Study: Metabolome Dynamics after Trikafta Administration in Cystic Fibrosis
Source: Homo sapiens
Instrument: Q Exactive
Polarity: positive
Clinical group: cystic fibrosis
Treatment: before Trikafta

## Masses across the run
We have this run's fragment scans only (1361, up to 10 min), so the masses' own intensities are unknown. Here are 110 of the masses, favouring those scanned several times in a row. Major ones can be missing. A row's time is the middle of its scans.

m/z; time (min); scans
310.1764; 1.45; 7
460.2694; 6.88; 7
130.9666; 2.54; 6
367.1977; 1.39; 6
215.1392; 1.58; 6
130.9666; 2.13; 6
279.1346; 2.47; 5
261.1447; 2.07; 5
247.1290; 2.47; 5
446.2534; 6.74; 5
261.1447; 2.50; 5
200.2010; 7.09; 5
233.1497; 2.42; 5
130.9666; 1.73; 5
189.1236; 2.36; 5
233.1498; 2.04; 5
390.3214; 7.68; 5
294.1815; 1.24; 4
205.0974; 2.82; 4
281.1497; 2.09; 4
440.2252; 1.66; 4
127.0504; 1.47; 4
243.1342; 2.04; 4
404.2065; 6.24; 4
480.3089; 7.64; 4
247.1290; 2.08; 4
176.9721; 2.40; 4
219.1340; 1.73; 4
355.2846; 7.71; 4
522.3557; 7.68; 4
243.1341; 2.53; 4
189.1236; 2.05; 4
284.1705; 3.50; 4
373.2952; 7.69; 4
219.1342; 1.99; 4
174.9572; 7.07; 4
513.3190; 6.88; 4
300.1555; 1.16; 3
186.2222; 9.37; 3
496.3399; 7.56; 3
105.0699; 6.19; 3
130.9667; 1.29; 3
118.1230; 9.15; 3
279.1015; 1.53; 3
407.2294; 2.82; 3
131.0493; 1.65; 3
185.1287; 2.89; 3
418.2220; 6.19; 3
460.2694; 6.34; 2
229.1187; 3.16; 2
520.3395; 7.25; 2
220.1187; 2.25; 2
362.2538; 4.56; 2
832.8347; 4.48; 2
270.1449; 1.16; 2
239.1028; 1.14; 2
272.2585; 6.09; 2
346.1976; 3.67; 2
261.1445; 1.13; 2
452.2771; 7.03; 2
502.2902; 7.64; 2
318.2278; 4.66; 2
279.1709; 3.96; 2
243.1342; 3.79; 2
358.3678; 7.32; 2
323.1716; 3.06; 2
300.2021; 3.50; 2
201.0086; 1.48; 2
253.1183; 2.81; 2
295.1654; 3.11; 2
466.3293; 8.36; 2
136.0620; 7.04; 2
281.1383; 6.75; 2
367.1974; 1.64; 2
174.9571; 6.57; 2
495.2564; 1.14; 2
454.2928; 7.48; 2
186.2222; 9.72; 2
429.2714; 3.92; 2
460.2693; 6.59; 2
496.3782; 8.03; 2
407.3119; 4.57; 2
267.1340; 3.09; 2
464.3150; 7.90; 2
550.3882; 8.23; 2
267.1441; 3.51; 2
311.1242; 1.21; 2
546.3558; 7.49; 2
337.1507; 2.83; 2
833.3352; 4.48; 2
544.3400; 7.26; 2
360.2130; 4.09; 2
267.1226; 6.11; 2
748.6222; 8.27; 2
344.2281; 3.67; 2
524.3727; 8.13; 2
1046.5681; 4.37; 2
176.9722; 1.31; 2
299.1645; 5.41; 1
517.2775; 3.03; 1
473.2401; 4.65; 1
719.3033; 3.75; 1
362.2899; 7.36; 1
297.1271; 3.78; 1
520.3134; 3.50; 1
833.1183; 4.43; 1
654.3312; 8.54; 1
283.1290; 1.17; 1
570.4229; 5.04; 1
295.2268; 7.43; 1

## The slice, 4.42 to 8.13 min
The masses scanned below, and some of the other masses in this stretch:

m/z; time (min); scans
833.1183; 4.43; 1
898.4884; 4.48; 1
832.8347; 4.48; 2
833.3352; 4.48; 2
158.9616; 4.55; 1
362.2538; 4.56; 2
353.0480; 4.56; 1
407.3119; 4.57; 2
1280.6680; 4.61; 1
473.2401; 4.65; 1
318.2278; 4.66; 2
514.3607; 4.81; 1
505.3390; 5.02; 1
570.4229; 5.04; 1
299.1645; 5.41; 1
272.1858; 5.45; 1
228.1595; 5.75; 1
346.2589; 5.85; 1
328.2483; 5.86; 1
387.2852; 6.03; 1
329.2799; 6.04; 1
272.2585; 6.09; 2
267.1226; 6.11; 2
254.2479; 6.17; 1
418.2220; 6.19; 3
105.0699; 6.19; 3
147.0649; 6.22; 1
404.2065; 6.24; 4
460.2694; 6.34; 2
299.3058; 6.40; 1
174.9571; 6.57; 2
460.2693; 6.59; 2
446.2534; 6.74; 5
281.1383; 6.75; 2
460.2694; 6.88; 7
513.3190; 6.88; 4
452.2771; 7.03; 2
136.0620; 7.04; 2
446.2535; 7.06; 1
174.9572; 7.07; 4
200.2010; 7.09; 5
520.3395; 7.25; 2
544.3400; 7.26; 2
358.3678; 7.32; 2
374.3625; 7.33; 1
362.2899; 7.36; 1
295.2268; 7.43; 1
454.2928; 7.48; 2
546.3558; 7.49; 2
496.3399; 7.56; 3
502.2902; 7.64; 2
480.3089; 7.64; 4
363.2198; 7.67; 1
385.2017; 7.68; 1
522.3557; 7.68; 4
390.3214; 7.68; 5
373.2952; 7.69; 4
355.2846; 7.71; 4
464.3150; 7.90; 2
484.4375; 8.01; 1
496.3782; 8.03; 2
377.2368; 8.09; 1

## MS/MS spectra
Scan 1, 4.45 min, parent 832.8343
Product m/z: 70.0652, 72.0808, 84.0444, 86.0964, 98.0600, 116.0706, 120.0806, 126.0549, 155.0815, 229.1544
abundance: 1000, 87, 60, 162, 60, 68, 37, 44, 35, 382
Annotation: Small ions: 116.0706 C5H10NO2+, 98.0600 C5H8NO+, 86.0964 C5H12N+, 84.0444 C4H6NO+, 72.0808 C4H10N+, 70.0652 C4H8N+. Possible markers: 86.0964 (leucine or isoleucine immonium), 70.0652 (proline immonium).

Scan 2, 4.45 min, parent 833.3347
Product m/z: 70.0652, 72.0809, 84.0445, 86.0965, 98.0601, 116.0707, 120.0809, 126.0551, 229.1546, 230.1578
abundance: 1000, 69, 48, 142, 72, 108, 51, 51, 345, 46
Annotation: Small ions: 126.0551 C6H8NO2+, 120.0809 C8H10N+, 116.0707 C5H10NO2+, 98.0601 C5H8NO+, 86.0965 C5H12N+, 72.0809 C4H10N+, 70.0652 C4H8N+. Possible markers: 70.0652 (proline immonium).

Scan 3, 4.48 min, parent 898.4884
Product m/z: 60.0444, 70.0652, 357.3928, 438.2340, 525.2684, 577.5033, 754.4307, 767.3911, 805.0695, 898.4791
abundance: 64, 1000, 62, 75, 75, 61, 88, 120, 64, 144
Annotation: C40H68N9O14+; most likely C40H67N9O14 as [M+H]+. No structure assigned. Likely class: Polypeptides. This scan alone may not settle the call.
Peak assignments:
- 898.4791: precursor
- 767.3911: C34H55N8O12+
- 754.4307: C30H60N9O13+
- 70.0652: C4H8N+
- 60.0444: C2H6NO+

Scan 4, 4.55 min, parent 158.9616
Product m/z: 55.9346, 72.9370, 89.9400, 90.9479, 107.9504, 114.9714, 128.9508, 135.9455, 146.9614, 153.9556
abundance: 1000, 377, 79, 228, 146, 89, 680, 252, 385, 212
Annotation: Likely salt cluster ion.

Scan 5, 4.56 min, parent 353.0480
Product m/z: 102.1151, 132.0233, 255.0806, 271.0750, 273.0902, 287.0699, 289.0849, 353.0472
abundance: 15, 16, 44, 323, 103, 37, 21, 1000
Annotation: Ion formula probably C19H13O5S+.
Peak assignments:
- 353.0472: precursor
- 289.0849: C19H13O3+ loss of O2S
- 287.0699: C19H11O3+ loss of H2O2S
- 273.0902: C19H13O2+ loss of SO3
- 271.0750: C19H11O2+ loss of H2O3S
- 255.0806: C19H11O+ loss of H2O4S
Possible structures for C19H12O5S [M+H]+ (probability):
- 2-(3-oxoxanthen-9-yl)benzenesulfonic acid, O=c1ccc2c(-c3ccccc3S(=O)(=O)O)c3ccccc3oc-2c1 (0.13)
- O=S1(=O)OC2(c3ccccc3Oc3cc(O)ccc32)c2ccccc21 (in silico) (0.11)
- none of these (0.76)

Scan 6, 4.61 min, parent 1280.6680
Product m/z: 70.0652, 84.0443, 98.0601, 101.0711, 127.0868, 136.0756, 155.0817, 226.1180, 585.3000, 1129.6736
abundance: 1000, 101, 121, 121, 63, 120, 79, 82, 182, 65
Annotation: Small ions: 155.0817 C7H11N2O2+, 136.0756 C8H10NO+, 127.0868 C6H11N2O+, 101.0711 C4H9N2O+, 98.0601 C5H8NO+, 84.0443 C4H6NO+, 70.0652 C4H8N+. Possible markers: 70.0652 (proline immonium).

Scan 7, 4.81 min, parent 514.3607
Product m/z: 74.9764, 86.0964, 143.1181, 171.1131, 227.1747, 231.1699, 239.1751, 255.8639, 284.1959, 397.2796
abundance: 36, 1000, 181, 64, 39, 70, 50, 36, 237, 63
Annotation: C25H48N5O6+; most likely C25H47N5O6 as [M+H]+. No structure assigned.
Peak assignments:
- 397.2796: C20H37N4O4+
- 284.1959: C14H26N3O3+
- 239.1751: C13H23N2O2+
- 231.1699: C11H23N2O3+
- 171.1131: C8H15N2O2+
- 143.1181: C7H15N2O+
- 86.0964: C5H12N+

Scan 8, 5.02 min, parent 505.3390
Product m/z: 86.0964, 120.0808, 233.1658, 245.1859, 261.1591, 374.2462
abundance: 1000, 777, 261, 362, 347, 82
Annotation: C27H45N4O5+; most likely C27H44N4O5 as [M+H]+. No structure assigned. Likely class: Polypeptides.
Peak assignments:
- 261.1591: C15H21N2O2+
- 245.1859: C12H25N2O3+
- 233.1658: C14H21N2O+
- 120.0808: C8H10N+
- 86.0964: C5H12N+

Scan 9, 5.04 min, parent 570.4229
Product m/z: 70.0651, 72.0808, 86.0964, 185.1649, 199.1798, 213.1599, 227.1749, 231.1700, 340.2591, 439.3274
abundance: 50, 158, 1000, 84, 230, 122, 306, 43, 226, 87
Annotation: C29H56N5O6+; most likely C29H55N5O6 as [M+H]+. No structure assigned. Likely class: Carboxylic acids and derivatives.
Peak assignments:
- 439.3274: C23H43N4O4+
- 340.2591: C18H34N3O3+
- 231.1700: C11H23N2O3+
- 227.1749: C12H23N2O2+
- 213.1599: C11H21N2O2+
- 199.1798: C11H23N2O+
- 185.1649: C10H21N2O+
- 86.0964: C5H12N+
- 72.0808: C4H10N+
- 70.0651: C4H8N+

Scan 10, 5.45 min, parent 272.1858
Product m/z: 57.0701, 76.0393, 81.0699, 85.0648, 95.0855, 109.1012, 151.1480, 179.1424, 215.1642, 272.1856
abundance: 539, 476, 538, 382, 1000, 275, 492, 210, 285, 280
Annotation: C14H26NO4+; most likely C14H25NO4 as [M+H]+. No structure assigned. Likely class: Carboxylic acids and derivatives.
Peak assignments:
- 272.1856: precursor
- 215.1642: C12H23O3+ loss of C2H3NO
- 179.1424: C12H19O+ loss of C2H7NO3
- 151.1480: C11H19+
- 109.1012: C8H13+
- 95.0855: C7H11+
- 85.0648: C5H9O+
- 81.0699: C6H9+
- 76.0393: C2H6NO2+
- 57.0701: C4H9+

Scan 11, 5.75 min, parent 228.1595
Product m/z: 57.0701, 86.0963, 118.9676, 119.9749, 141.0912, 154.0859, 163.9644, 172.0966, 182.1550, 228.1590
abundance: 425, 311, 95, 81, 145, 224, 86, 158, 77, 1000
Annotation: Composition C12H22NO3+; not identified further.
Peak assignments:
- 228.1590: precursor
- 172.0966: C8H14NO3+ loss of C4H8
- 154.0859: C8H12NO2+ loss of C4H10O
- 141.0912: C8H13O2+ loss of C4H9NO
- 86.0963: C5H12N+
- 57.0701: C4H9+

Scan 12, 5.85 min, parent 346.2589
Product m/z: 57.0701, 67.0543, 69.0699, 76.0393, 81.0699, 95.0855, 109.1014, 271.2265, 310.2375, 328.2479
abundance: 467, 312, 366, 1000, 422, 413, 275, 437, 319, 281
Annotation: Level 3: related to the [M+H]+ ion of 3-hydroxyhexadecanoyl glycine, CCCCCCCCCCCCCC(O)CC(=O)NCC(=O)O, with +O (+15.9949 Da). That gives C18H35NO5 ([M+H]+). The scaffold is a hypothesis.
Peak assignments:
- 328.2479: C18H34NO4+ loss of H2O
- 109.1014: C8H13+
- 95.0855: C7H11+
- 81.0699: C6H9+
- 76.0393: C2H6NO2+
- 69.0699: C5H9+
- 67.0543: C5H7+
- 57.0701: C4H9+

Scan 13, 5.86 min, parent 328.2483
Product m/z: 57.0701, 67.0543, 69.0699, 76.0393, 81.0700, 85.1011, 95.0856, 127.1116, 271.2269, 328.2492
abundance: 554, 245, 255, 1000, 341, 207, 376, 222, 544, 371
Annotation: Appears at about the same time as scan 12, and together they fit one molecule, C18H35NO5, as [M+H]+ there and [M+H-H2O]+ here. The ion is then C18H34NO4+.
Peak assignments:
- 328.2492: precursor
- 127.1116: C8H15O+
- 95.0856: C7H11+
- 85.1011: C6H13+
- 81.0700: C6H9+
- 76.0393: C2H6NO2+
- 69.0699: C5H9+
- 67.0543: C5H7+
- 57.0701: C4H9+

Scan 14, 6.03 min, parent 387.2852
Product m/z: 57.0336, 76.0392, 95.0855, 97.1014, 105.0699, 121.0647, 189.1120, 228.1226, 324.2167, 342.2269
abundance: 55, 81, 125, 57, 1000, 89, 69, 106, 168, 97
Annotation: Ion C20H39N2O5+; neutral C20H38N2O5, RDBE 3; structure open.
Peak assignments:
- 342.2269: C18H32NO5+ loss of C2H7N
- 324.2167: C18H30NO4+
- 228.1226: C11H18NO4+
- 189.1120: C9H17O4+
- 121.0647: C8H9O+
- 105.0699: C8H9+
- 97.1014: C7H13+
- 95.0855: C7H11+
- 76.0392: C2H6NO2+
- 57.0336: C3H5O+

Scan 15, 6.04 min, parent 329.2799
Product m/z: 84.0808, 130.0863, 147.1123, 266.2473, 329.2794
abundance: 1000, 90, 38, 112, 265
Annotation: Level 2: Lauroyl Lysine | C18H36N2O3 | [M+H]+ | CCCCCCCCCCCC(=O)NCCCCC(N)C(=O)O Alternative with the same formula: Lys-C12:0. (Organic acids and derivatives > Carboxylic acids and derivatives).
Peak assignments:
- 329.2794: precursor
- 266.2473: C17H32NO+ loss of CH5NO2
- 147.1123: C6H15N2O2+
- 130.0863: C6H12NO2+
- 84.0808: C5H10N+

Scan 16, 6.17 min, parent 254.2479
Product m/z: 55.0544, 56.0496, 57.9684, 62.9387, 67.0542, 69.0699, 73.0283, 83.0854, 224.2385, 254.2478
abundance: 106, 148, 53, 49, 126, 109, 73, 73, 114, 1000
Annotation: C16H32NO+; most likely C16H31NO as [M+H]+. No structure assigned.
Peak assignments:
- 254.2478: precursor
- 83.0854: C6H11+
- 69.0699: C5H9+
- 67.0542: C5H7+
- 56.0496: C3H6N+
- 55.0544: C4H7+

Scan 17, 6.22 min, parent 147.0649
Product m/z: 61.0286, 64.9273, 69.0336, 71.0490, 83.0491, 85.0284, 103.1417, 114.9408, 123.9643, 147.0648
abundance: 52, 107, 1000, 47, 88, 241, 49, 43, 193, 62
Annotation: Composition C6H11O4+; not identified further. Likely class: Organooxygen compounds.
Peak assignments:
- 147.0648: precursor
- 85.0284: C4H5O2+ loss of C2H6O2
- 83.0491: C5H7O+ loss of CH2O2 + H2O
- 71.0490: C4H7O+ loss of C2H4O3
- 69.0336: C4H5O+ loss of C2H6O3
- 61.0286: C2H5O2+ loss of C4H6O2
Possible structures (probability):
- Arabino-2-deoxyhexose, OCC1OC(O)CC(O)C1O as [M+H-H2O]+ (0.21)
- Isosorbide, OC1COC2C(O)COC12 as [M+H]+ (0.19)
- 2-[(1R)-1,2-dihydroxyethyl]oxolane-3,4-diol, OCC(O)C1OCC(O)C1O as [M+H-H2O]+ (0.13)
- 1,5-anhydro-glucitol, OCC1OCC(O)C(O)C1O as [M+H-H2O]+ (0.10)
- 2-deoxyglucose, O=CCC(O)C(O)C(O)CO as [M+H-H2O]+ (0.03)
- none of these (0.34)

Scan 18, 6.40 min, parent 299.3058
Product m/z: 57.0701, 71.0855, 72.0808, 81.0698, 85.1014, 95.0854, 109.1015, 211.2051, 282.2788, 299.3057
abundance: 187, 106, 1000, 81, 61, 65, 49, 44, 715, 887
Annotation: C18H39N2O+; most likely C18H38N2O as [M+H]+. No structure assigned. Likely class: Fatty Acyls.
Peak assignments:
- 299.3057: precursor
- 282.2788: C18H36NO+ loss of NH3
- 211.2051: C14H27O+ loss of C4H12N2
- 109.1015: C8H13+
- 95.0854: C7H11+
- 85.1014: C6H13+
- 81.0698: C6H9+
- 72.0808: C4H10N+
- 71.0855: C5H11+
- 57.0701: C4H9+

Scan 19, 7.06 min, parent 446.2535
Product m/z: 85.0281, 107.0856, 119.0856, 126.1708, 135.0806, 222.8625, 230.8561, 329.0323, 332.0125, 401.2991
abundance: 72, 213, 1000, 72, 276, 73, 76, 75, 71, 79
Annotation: C25H36NO6+; most likely C25H32O6 as [M+NH4]+. No structure assigned.
Peak assignments:
- 135.0806: C9H11O+
- 119.0856: C9H11+
- 107.0856: C8H11+
- 85.0281: C4H5O2+
Possible structures for C25H32O6 [M+NH4]+ (probability):
- Cc1ccc(C2OC(C(O)CO)C3OC(c4ccc(C)c(C)c4)OC(C)C3O2)cc1C (0.13)
- Cc1ccc(C2OC3COC(c4ccc(C(C)C)cc4)OC3C(C(O)CO)O2)cc1C (0.09)
- Cc1ccc(C2OCC3OC(c4ccc(C(C)C)cc4)OC(C(O)CO)C3O2)cc1C (0.05)
- none of these (0.73)

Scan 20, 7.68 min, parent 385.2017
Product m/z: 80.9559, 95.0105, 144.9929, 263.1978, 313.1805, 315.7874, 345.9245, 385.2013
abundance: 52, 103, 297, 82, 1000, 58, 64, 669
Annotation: Ion formula probably C18H34NaO5S+.
Peak assignments:
- 385.2013: precursor
- 313.1805: C15H30NaO3S+ loss of C3H4O2
- 263.1978: C15H28NaO2+
- 144.9929: C3H6NaO3S+
- 95.0105: C3H4NaO2+
Possible structures for C18H34O5S [M+Na]+ (probability):
- CCCCCCCCCCCCOC(=O)CCS(=O)CCC(=O)O (in silico) (0.13)
- none of these (0.87)

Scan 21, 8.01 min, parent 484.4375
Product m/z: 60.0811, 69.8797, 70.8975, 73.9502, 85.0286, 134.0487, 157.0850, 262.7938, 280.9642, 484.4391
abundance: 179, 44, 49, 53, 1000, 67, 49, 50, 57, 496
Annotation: Composition C29H58NO4+; not identified further. Likely class: Fatty Acyls. This scan alone may not settle the call.
Peak assignments:
- 484.4391: precursor
- 157.0850: C8H13O3+
- 85.0286: C4H5O2+
- 60.0811: C3H10N+

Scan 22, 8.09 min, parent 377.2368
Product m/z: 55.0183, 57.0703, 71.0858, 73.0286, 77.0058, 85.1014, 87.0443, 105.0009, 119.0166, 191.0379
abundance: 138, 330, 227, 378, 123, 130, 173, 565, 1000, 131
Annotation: C19H37O5S+; most likely C19H36O5S as [M+H]+. No structure assigned. Likely class: Carboxylic acids and derivatives.
Peak assignments:
- 191.0379: C7H11O4S+
- 119.0166: C4H7O2S+
- 105.0009: C3H5O2S+
- 87.0443: C4H7O2+
- 85.1014: C6H13+
- 77.0058: C2H5OS+
- 73.0286: C3H5O2+
- 71.0858: C5H11+
- 57.0703: C4H9+
- 55.0183: C3H3O+

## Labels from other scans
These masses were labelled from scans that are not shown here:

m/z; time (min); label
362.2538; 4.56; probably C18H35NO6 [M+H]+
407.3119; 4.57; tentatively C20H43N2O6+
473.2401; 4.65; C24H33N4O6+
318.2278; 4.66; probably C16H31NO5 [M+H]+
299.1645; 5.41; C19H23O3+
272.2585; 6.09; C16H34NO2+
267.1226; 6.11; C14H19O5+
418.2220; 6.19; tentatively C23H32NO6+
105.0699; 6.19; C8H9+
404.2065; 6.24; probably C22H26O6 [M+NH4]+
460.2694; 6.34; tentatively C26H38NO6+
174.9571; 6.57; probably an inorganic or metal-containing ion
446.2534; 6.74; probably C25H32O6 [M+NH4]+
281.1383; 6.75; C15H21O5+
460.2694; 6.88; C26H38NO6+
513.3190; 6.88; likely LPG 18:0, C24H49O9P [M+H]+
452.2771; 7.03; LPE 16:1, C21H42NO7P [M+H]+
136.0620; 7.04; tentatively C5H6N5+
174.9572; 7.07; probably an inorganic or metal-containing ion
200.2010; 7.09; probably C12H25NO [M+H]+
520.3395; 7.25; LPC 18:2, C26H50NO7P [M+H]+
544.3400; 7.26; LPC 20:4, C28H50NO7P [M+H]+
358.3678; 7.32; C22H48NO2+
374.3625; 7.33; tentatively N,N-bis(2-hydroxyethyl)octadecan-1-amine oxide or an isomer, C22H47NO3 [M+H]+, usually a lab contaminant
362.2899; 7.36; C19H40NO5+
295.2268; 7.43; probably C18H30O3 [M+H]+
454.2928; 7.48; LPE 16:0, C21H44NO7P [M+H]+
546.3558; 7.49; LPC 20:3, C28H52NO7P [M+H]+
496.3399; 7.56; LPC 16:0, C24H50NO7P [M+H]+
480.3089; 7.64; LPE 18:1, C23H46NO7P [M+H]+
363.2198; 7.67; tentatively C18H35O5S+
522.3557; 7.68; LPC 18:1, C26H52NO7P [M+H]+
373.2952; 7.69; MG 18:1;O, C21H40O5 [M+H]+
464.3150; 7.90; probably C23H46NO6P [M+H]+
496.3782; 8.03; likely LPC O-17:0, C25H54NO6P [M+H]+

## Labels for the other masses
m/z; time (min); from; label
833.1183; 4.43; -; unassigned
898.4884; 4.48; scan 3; probably C40H67N9O14 [M+H]+
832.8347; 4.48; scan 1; unassigned
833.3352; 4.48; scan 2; unassigned
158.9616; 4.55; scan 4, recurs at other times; probably a salt cluster ion (perhaps background, or a peak's tail)
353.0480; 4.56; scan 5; tentatively C19H13O5S+
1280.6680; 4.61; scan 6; unassigned
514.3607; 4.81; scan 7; probably C25H47N5O6 [M+H]+
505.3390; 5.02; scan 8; probably C27H44N4O5 [M+H]+
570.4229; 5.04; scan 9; probably C29H55N5O6 [M+H]+
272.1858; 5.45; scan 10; probably C14H25NO4 [M+H]+
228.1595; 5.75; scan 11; C12H22NO3+
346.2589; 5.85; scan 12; probably C18H35NO5 [M+H]+
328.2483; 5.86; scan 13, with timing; probably [M+H-H2O]+ of the molecule that gives 346.2589 (C18H35NO5)
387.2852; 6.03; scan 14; C20H39N2O5+
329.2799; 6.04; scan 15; putatively Lauroyl Lysine or an isomer, C18H36N2O3 [M+H]+
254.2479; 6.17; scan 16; probably C16H31NO [M+H]+
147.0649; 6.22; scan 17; C6H11O4+
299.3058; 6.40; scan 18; probably C18H38N2O [M+H]+
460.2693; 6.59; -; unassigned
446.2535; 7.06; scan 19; probably C25H32O6 [M+NH4]+
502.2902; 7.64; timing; probably [M+Na]+ of the molecule that gives 480.3089 (LPE 18:1)
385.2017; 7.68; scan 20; tentatively C18H34NaO5S+
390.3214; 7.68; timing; probably [M+NH4]+ of the molecule that gives 373.2952 (MG 18:1;O)
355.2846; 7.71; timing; probably [M+H-H2O]+ of the molecule that gives 373.2952 (MG 18:1;O)
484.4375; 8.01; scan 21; probably C29H58NO4+
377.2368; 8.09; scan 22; probably C19H36O5S [M+H]+

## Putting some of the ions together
- At 5.85 min, 2 masses probably come from one molecule, C18H35NO5: 346.2589 [M+H]+ and 328.2483 [M+H-H2O]+.
- At 7.64 min, 2 masses probably come from one molecule, LPE 18:1 (C23H46NO7P): 480.3089 [M+H]+ and 502.2902 [M+Na]+.
- At 7.69 min, 3 masses probably come from one molecule, MG 18:1;O (C21H40O5): 373.2952 [M+H]+, 390.3214 [M+NH4]+ and 355.2846 [M+H-H2O]+.